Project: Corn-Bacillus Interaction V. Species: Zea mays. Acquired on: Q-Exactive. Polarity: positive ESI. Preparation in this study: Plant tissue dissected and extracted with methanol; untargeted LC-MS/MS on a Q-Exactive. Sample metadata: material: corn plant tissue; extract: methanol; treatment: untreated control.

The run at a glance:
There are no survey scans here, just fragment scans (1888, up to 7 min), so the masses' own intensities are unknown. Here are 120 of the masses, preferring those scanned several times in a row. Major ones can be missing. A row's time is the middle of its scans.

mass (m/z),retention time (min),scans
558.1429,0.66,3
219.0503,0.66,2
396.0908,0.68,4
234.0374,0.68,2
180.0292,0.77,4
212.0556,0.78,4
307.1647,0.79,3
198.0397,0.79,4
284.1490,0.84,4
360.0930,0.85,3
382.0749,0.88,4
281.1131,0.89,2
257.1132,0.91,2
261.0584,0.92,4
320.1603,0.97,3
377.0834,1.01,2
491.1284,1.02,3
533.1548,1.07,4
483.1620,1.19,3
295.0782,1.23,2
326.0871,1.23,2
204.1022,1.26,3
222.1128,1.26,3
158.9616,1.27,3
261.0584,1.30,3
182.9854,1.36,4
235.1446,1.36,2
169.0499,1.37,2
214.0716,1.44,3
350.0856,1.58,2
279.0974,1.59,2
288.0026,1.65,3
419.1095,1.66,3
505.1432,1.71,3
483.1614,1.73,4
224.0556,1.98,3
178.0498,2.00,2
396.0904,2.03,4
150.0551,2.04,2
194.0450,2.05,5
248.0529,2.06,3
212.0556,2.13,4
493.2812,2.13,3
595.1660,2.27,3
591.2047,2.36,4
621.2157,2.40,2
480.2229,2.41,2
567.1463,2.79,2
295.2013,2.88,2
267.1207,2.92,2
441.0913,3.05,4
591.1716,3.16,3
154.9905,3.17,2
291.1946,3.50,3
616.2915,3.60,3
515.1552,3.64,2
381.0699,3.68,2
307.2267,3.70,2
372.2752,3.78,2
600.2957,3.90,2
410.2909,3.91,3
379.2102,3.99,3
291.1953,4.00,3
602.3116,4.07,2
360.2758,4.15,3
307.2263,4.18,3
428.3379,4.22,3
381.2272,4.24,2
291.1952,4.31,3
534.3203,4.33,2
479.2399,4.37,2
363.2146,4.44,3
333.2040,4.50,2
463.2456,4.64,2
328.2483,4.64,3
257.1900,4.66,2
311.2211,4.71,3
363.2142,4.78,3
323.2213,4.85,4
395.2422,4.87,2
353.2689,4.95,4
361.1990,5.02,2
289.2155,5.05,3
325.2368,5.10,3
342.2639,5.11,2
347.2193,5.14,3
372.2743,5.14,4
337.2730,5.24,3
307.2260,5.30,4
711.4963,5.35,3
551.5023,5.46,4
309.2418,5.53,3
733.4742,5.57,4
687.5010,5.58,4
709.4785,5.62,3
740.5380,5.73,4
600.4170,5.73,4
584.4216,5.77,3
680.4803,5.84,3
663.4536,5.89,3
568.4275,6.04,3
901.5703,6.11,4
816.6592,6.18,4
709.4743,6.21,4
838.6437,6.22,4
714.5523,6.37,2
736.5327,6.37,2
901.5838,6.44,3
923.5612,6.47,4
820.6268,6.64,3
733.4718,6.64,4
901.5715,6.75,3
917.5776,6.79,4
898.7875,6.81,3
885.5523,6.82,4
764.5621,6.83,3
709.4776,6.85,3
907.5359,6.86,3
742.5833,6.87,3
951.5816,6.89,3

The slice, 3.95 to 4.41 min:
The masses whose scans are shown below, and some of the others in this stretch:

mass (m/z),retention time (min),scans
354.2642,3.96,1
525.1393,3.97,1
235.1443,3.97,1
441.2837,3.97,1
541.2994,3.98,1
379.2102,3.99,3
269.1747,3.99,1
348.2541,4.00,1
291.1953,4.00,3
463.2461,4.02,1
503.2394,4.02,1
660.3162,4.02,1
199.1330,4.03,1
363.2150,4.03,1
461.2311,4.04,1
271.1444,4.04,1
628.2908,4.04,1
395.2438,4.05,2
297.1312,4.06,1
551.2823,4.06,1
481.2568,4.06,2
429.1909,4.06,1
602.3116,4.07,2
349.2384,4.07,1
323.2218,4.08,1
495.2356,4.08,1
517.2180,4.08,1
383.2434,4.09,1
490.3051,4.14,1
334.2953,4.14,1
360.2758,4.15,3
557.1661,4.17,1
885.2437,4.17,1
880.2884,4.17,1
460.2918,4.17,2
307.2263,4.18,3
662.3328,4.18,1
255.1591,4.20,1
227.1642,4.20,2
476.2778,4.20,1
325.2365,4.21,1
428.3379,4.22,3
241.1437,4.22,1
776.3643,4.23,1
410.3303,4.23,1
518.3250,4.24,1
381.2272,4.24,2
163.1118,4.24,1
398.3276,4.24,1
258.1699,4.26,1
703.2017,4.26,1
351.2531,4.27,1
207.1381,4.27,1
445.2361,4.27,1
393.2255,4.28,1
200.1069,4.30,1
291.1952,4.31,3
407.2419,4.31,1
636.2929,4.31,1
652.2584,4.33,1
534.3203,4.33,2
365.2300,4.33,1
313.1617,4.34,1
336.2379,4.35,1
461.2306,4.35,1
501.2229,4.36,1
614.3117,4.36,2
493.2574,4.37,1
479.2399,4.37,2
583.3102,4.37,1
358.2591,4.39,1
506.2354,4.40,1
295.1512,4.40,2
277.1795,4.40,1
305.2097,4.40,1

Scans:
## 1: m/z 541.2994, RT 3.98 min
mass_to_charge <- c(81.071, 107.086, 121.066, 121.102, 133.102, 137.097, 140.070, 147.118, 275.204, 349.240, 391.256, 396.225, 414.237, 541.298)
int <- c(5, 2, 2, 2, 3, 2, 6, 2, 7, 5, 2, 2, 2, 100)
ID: By mass alone: 133.102 C10H13+, 121.102 C9H13+, 107.086 C8H11+, 81.071 C6H9+.

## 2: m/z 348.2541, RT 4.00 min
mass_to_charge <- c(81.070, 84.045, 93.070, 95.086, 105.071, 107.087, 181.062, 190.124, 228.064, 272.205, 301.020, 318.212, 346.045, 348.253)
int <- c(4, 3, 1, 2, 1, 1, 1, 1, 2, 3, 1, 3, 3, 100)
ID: The ion is C21H34NO3+.

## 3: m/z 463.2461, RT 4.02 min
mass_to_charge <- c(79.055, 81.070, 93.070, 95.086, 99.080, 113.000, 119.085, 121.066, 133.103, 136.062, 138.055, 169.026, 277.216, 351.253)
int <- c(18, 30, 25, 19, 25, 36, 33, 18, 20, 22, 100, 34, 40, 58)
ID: Tentative composition C24H40KO6+. This ion alone may not settle the call. Estimated probability 0.63.
Peaks:
351.253 C21H35O4+
277.216 C18H29O2+
169.026 C6H10KO3+
119.085 C9H11+
113.000 C3H6KO2+
99.080 C6H11O+
95.086 C7H11+
93.070 C7H9+
81.070 C6H9+
79.055 C6H7+

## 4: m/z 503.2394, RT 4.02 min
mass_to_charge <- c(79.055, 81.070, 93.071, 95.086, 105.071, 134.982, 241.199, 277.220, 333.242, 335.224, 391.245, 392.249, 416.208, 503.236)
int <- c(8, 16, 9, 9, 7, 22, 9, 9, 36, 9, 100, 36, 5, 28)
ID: By mass alone: 105.071 C8H9+, 95.086 C7H11+, 93.071 C7H9+, 81.070 C6H9+, 79.055 C6H7+.

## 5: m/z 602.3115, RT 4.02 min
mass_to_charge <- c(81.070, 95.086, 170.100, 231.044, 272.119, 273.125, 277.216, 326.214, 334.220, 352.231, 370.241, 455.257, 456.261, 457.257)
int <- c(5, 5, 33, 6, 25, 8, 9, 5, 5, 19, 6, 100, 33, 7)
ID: Tentative composition C28H48N3O9S+. Estimated probability 0.74. Class: Carboxylic acids and derivatives. This ion alone may not settle the call.
Peaks:
334.220 C20H32NOS+
277.216 C18H29O2+
272.119 C18H14N3+
170.100 C9H16NS+
95.086 C7H11+
81.070 C6H9+

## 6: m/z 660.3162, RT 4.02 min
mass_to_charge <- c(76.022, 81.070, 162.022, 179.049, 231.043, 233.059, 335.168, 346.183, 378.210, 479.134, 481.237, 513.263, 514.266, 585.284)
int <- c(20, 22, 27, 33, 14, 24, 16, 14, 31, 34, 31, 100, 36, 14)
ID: Losses from the precursor: C2H5NO2 to 585.284. By mass alone: 81.070 C6H9+.

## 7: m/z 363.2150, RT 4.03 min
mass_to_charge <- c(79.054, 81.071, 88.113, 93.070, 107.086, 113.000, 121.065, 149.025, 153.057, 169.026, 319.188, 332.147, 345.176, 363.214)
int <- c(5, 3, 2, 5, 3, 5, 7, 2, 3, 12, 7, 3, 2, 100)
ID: Tentative composition C21H31O5+. This spectrum alone may not be enough to confirm it.

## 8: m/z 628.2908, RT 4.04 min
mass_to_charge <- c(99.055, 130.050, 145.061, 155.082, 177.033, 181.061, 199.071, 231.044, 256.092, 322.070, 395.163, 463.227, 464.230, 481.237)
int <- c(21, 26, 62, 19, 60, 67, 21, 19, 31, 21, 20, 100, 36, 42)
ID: By mass alone: 130.050 C5H8NO3+, 99.055 C4H7N2O+.

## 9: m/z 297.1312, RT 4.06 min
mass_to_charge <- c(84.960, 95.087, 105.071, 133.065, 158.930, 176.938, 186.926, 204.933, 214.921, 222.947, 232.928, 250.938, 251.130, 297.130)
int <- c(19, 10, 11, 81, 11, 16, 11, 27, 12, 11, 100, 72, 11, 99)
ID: Reads as inorganic or metal-containing ion. This scan alone may not settle the call. Estimated probability 0.78.

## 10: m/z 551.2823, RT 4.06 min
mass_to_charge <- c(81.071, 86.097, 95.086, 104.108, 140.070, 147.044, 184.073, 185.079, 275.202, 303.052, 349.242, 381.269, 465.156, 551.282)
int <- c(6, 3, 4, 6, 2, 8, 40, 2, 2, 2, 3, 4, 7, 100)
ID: By mass alone: 104.108 C5H14NO+, 95.086 C7H11+, 86.097 C5H12N+, 81.071 C6H9+.

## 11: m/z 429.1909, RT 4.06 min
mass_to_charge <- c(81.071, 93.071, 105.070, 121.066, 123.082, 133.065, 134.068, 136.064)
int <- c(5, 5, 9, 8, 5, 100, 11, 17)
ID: Tentative composition C24H29O7+. This scan alone may not settle the call. Estimated probability 0.81.
Peaks:
133.065 C9H9O+
105.070 C8H9+
93.071 C7H9+
81.071 C6H9+

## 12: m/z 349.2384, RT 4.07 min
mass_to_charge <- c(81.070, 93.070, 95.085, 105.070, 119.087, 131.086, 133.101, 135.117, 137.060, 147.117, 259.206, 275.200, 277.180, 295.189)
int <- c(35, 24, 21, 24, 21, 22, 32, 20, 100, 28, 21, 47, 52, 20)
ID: The ion is C21H33O4+. This scan alone may not settle the call. Estimated probability 0.91.
Peaks:
295.189 C17H27O4+ loss of C4H6
277.180 C17H25O3+ loss of C4H8O
275.200 C18H27O2+ loss of C3H6O2
259.206 C18H27O+ loss of C3H6O3
147.117 C11H15+
137.060 C8H9O2+
135.117 C10H15+
133.101 C10H13+
131.086 C10H11+
105.070 C8H9+
95.085 C7H11+
93.070 C7H9+
81.070 C6H9+

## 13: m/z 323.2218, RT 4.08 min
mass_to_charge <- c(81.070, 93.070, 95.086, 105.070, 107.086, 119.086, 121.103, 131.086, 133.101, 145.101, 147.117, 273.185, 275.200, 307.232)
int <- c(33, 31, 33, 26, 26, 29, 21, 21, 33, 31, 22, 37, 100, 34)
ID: Ion C19H31O4+, likely [M+H]+ of C19H30O4; structure open. Estimated probability 0.74.
Peaks:
275.200 C18H27O2+ loss of CH4O2
273.185 C18H25O2+
147.117 C11H15+
145.101 C11H13+
133.101 C10H13+
131.086 C10H11+
119.086 C9H11+
107.086 C8H11+
105.070 C8H9+
95.086 C7H11+
93.070 C7H9+
81.070 C6H9+

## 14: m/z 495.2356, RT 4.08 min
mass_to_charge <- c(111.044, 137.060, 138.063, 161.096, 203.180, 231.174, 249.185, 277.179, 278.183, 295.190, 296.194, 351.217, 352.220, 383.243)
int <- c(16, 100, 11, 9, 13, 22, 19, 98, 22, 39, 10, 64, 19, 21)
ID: Not annotated.

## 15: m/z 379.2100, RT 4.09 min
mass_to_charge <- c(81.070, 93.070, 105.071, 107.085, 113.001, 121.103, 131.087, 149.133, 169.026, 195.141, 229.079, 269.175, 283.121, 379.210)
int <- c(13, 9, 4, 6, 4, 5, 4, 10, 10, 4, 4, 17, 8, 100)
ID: Tentative composition C19H32NaO6+. This ion alone may not settle the call. Estimated probability 0.72.
Peaks:
379.210 precursor
269.175 C15H25O4+
149.133 C11H17+
107.085 C8H11+
93.070 C7H9+
81.070 C6H9+

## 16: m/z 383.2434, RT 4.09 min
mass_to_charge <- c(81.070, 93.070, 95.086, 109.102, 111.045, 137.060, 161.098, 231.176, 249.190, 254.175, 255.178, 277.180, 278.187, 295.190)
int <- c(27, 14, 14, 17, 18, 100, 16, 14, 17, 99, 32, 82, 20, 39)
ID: Ion C21H35O6+, likely [M+H]+ of C21H34O6; structure open. This scan alone may not settle the call. Estimated probability 0.75.
Peaks:
295.190 C17H27O4+ loss of C4H8O2
278.187 C17H26O3+•
277.180 C17H25O3+
137.060 C8H9O2+
111.045 C6H7O2+
109.102 C8H13+
95.086 C7H11+
93.070 C7H9+
81.070 C6H9+

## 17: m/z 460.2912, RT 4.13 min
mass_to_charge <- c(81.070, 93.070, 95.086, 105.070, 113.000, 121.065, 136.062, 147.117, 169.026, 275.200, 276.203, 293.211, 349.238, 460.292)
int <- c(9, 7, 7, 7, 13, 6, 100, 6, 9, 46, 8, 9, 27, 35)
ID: By mass alone: 147.117 C11H15+, 105.070 C8H9+, 95.086 C7H11+, 93.070 C7H9+, 81.070 C6H9+.

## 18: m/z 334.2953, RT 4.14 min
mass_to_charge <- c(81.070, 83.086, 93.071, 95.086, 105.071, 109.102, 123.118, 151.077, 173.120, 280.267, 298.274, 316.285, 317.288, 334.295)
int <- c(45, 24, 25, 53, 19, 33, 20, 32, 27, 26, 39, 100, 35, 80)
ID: Ion C18H40NO4+, likely [M+H]+ of C18H39NO4; structure open. Estimated probability 0.78.
Peaks:
334.295 precursor
316.285 C18H38NO3+ loss of H2O
298.274 C18H36NO2+ loss of 2 H2O
109.102 C8H13+
105.071 C8H9+
95.086 C7H11+
93.071 C7H9+
83.086 C6H11+
81.070 C6H9+

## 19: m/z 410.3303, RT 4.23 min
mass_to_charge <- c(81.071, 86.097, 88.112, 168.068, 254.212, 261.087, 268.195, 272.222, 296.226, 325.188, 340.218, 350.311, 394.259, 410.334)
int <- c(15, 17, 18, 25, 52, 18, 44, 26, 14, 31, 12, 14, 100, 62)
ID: Losses from the precursor: C2H4O2 to 350.311. By mass alone: 88.112 C5H14N+, 86.097 C5H12N+, 81.071 C6H9+. Possible markers: 86.097 (leucine or isoleucine immonium).

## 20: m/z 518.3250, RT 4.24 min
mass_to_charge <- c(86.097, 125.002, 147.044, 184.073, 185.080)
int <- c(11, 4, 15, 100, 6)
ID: Ion C26H49NO7P+, likely [M+H]+ of C26H48NO7P; structure open. Estimated probability 0.85. Class: Glycerophospholipids.
Peaks:
184.073 C5H15NO4P+
147.044 C9H7O2+
86.097 C5H12N+

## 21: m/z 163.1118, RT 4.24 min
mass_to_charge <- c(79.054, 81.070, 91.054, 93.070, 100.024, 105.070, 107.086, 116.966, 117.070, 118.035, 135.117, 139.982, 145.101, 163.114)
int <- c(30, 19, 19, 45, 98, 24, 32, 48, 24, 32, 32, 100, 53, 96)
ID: Losses from the precursor: H2O to 145.101, CO to 135.117, C2H6O to 117.070. By mass alone: 145.101 C11H13+, 135.117 C10H15+, 117.070 C9H9+, 107.086 C8H11+, 105.070 C8H9+, 93.070 C7H9+, 91.054 C7H7+, 81.070 C6H9+, 79.054 C6H7+. Possible markers: 91.054 (benzyl or tropylium).

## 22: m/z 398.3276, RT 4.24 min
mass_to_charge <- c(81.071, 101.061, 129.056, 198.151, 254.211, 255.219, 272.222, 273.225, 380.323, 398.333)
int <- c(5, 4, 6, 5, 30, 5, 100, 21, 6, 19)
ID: Tentative composition C23H44NO4+. Estimated probability 0.86.
Peaks:
272.222 C15H30NO3+
254.211 C15H28NO2+
101.061 C5H9O2+
81.071 C6H9+

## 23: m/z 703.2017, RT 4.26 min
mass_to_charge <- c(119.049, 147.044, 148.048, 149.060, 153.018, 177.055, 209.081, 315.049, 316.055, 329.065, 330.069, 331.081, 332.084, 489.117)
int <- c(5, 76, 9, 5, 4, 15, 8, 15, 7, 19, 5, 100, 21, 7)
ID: Tentative composition C37H35O14+. Estimated probability 0.51.
Peaks:
489.117 C27H21O9+
331.081 C17H15O7+
329.065 C17H13O7+
315.049 C16H11O7+
209.081 C11H13O4+
177.055 C10H9O3+
153.018 C7H5O4+
149.060 C9H9O2+
147.044 C9H7O2+
119.049 C8H7O+

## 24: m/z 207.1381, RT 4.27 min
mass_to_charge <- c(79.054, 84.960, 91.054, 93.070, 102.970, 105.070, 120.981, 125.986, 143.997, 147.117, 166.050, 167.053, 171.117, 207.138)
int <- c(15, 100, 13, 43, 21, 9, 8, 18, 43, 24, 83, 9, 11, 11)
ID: The ion is C13H19O2+. Much of the strong signal is not assigned to this ion.

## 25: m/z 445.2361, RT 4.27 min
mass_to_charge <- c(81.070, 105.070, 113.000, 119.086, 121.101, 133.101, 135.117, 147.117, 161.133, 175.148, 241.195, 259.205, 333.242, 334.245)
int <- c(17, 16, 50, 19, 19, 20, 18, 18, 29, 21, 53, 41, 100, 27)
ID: Ion C22H38O7P+, likely [M+H]+ of C22H37O7P; structure open. Estimated probability 0.85.
Possible structures for C22H37O7P [M+H]+ (probability):
0.08 CCC=CCC=CCC=CCC=CCCCCC(=O)OCC(O)COP(=O)(O)OC (in silico)
0.03 CCC=CCC=CCC=CCC=CCCCCC(=O)OC(CO)COP(=O)(O)OC (in silico)
0.89 none of these
Peaks:
333.242 C21H33O3+
259.205 C18H27O+
241.195 C18H25+
175.148 C13H19+
161.133 C12H17+
147.117 C11H15+
135.117 C10H15+
133.101 C10H13+
121.101 C9H13+
119.086 C9H11+
113.000 CH6O4P+
105.070 C8H9+
81.070 C6H9+

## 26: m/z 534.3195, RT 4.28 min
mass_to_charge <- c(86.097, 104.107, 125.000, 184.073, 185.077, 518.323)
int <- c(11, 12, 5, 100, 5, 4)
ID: Probably PC 18:2, C26H48NO8P, as [M+H]+. Estimated probability 0.86.
Peaks:
184.073 C5H15NO4P+
125.000 C2H6O4P+
104.107 C5H14NO+
86.097 C5H12N+

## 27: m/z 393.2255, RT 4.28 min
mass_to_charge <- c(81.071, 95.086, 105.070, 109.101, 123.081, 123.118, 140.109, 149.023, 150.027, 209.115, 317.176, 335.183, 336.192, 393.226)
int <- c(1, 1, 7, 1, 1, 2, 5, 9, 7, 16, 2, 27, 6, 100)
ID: Tentative composition C22H33O6+. This scan alone may not settle the call. Estimated probability 0.77.
Possible structures for C22H32O6 [M+H]+ (probability):
0.08 Akaeolide, CCCC1C(=O)C2CCC3(C)CC(C)C(O3)C(O)C=C(C)C(=O)CC1OC2=O
0.05 CC(=O)OC1CCC2(C)C3CC(C4=CCOC4=O)OC3(C)CCC2C1(C)CO
0.87 none of these
Peaks:
393.226 precursor
336.192 C19H28O5+•
335.183 C19H27O5+ loss of C3H6O
317.176 C19H25O4+ loss of C3H8O2
149.023 C8H5O3+
123.118 C9H15+
123.081 C8H11O+
109.101 C8H13+
105.070 C8H9+
95.086 C7H11+
81.071 C6H9+

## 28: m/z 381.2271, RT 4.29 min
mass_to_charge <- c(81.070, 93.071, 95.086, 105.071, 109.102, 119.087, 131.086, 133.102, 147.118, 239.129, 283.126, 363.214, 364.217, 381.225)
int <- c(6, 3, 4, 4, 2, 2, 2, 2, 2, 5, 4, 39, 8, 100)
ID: Formula only (level 4): C21H32O6, [M+H]+.
Peaks:
381.225 precursor
363.214 C21H31O5+ loss of H2O
239.129 C13H19O4+
133.102 C10H13+
131.086 C10H11+
109.102 C8H13+
105.071 C8H9+
95.086 C7H11+
93.071 C7H9+
81.070 C6H9+

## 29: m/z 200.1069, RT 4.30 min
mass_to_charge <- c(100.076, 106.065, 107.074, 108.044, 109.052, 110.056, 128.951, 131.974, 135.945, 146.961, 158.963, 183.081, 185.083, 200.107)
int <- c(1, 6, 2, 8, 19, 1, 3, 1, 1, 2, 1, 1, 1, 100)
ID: Ion C13H14NO+, likely [M+H]+ of C13H13NO; structure open. Estimated probability 1.00. Class: Benzene and substituted derivatives.
Possible structures for C13H13NO [M+H]+ (probability):
0.16 p-(p-Toluidino)phenol, Cc1ccc(Nc2ccc(O)cc2)cc1
0.03 4-(2-methylanilino)phenol, Cc1ccccc1Nc1ccc(O)cc1
0.81 none of these
Peaks:
200.107 precursor
183.081 C13H11O+ loss of NH3
109.052 C6H7NO+•
108.044 C6H6NO+ loss of C7H8
107.074 C7H9N+•
106.065 C7H8N+ loss of C6H6O
100.076 C5H10NO+

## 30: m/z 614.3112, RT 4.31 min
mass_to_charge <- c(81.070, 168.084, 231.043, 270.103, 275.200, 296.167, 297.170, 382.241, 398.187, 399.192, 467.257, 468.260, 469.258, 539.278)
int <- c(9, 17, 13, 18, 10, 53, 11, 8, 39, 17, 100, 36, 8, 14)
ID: Ion C29H48N3O9S+, likely [M+H]+ of C29H47N3O9S; structure open. Estimated probability 0.81. Class: Carboxylic acids and derivatives. This ion alone may not settle the call.
Peaks:
539.278 C27H43N2O7S+ loss of C2H5NO2
296.167 C16H26NO2S+
275.200 C18H27O2+
270.103 C18H12N3+
168.084 C9H14NS+
81.070 C6H9+

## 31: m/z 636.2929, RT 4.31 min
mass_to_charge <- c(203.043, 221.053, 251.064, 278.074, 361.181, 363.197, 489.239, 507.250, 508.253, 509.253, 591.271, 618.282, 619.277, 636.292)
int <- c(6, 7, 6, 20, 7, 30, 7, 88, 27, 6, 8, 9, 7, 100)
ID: Elutes with scan 30, and together they fit one molecule, C29H47N3O9S, as [M+H]+ there and [M+Na]+ here. So this ion is probably C29H47N3NaO9S+.
Peaks:
636.292 precursor
618.282 C29H45N3NaO8S+ loss of H2O
591.271 C28H44N2NaO8S+ loss of CH3NO
507.250 C24H40N2NaO6S+
221.053 C8H10N2NaO4+
203.043 C8H8N2NaO3+

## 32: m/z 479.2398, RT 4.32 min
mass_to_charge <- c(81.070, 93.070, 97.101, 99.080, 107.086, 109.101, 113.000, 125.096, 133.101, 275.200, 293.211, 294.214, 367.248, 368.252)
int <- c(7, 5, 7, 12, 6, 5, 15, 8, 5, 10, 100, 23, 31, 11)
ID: By mass alone: 107.086 C8H11+, 97.101 C7H13+, 93.070 C7H9+, 81.070 C6H9+.

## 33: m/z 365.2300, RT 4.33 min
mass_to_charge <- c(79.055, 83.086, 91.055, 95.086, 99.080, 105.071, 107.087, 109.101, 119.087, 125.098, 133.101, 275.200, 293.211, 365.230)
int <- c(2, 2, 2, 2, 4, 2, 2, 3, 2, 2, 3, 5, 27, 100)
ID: Formula candidates: C21H33O5+, score 0.63; C19H34NaO5+, score 0.11. If C21H33O5+: fragments: 293.211 C18H29O3+, 275.200 C18H27O2+, 133.101 C10H13+, 119.087 C9H11+, 109.101 C8H13+, 107.087 C8H11+, 105.071 C8H9+, 99.080 C6H11O+, 95.086 C7H11+, 91.055 C7H7+, 83.086 C6H11+, 79.055 C6H7+.

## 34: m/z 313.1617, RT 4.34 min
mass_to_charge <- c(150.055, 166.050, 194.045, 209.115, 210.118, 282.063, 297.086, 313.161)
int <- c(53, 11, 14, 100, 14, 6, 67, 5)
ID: Tentative composition C14H26NaO6+. This ion alone may not settle the call. Much of the strong signal is not assigned to this ion.

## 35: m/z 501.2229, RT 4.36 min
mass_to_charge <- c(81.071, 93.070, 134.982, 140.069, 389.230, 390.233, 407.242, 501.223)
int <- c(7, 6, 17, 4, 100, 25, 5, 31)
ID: By mass alone: 93.070 C7H9+, 81.071 C6H9+.

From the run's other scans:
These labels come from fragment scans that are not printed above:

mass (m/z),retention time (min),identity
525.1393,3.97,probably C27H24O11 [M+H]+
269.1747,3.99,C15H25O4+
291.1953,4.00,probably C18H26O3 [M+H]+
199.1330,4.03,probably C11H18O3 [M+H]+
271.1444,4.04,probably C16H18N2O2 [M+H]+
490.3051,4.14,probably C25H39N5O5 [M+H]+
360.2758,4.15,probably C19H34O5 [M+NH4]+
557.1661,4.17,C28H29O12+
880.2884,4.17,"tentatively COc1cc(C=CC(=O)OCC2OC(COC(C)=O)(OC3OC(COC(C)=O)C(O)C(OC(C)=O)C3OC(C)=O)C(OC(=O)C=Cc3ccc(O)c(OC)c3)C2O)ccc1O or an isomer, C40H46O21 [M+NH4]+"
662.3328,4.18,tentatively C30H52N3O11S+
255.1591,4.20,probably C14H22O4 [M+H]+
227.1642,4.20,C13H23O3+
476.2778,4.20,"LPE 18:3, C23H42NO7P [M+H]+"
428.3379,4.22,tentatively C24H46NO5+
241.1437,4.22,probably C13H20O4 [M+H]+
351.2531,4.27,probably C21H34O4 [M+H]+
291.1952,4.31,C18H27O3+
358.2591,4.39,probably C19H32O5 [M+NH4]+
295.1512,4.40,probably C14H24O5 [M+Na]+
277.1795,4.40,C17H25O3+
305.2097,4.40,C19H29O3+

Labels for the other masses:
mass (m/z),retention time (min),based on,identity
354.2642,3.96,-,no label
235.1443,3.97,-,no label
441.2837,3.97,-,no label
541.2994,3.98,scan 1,no label
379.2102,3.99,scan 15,tentatively C19H32NaO6+
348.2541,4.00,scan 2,probably C21H34NO3+
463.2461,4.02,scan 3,tentatively C24H40KO6+
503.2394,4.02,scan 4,no label
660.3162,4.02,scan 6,no label
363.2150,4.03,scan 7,tentatively C21H31O5+
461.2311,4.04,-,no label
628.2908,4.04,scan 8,no label
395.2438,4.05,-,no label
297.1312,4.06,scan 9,probably an inorganic or metal-containing ion
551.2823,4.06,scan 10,no label
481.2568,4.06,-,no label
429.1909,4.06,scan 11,tentatively C24H29O7+
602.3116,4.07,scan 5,tentatively C28H48N3O9S+
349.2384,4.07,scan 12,probably C21H33O4+
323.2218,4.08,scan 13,probably C19H30O4 [M+H]+
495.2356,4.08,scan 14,no label
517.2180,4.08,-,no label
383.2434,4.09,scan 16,probably C21H34O6 [M+H]+
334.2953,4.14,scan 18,probably C18H39NO4 [M+H]+
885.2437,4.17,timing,probably [M+Na]+ of the molecule that gives 880.2884 (C40H46O21)
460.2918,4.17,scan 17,no label
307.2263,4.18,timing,probably [M+H-2H2O]+ of the molecule that gives 360.2758 (C19H34O5)
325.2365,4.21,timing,probably [M+H-H2O]+ of the molecule that gives 360.2758 (C19H34O5)
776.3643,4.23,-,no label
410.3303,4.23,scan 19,no label
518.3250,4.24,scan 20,probably C26H48NO7P [M+H]+
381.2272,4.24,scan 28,probably C21H32O6 [M+H]+
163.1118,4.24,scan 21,no label
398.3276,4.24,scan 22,tentatively C23H44NO4+
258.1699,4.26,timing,probably [M+NH4]+ of the molecule that gives 241.1437 (C13H20O4)
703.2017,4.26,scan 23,tentatively C37H35O14+
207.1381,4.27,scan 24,probably C13H19O2+ (the spectrum may be mixed)
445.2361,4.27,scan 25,probably C22H37O7P [M+H]+
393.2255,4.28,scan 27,tentatively C22H33O6+
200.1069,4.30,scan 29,probably C13H13NO [M+H]+
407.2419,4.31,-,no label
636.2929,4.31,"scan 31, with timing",probably [M+Na]+ of the molecule that gives 614.3117 (C29H47N3O9S)
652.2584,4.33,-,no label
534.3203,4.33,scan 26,"likely PC 18:2, C26H48NO8P [M+H]+"
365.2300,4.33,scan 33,no label
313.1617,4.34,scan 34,tentatively C14H26NaO6+ (the spectrum may be mixed)
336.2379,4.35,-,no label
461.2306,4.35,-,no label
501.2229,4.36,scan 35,no label
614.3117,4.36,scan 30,probably C29H47N3O9S [M+H]+
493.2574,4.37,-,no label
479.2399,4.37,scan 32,no label
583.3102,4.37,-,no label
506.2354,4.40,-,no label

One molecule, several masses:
- At 4.15 min, 3 masses probably come from one molecule, C19H34O5: 360.2758 [M+NH4]+, 325.2365 [M+H-H2O]+ and 307.2263 [M+H-2H2O]+.
- At 4.17 min, 2 masses probably come from one molecule, tentatively COc1cc(C=CC(=O)OCC2OC(COC(C)=O)(OC3OC(COC(C)=O)C(O)C(OC(C)=O)C3OC(C)=O)C(OC(=O)C=Cc3ccc(O)c(OC)c3)C2O)ccc1O or an isomer (C40H46O21): 880.2884 [M+NH4]+ and 885.2437 [M+Na]+.
- At 4.22 min, 2 masses probably come from one molecule, C13H20O4: 241.1437 [M+H]+ and 258.1699 [M+NH4]+.
- At 4.36 min, 2 masses probably come from one molecule, C29H47N3O9S: 614.3117 [M+H]+ and 636.2929 [M+Na]+.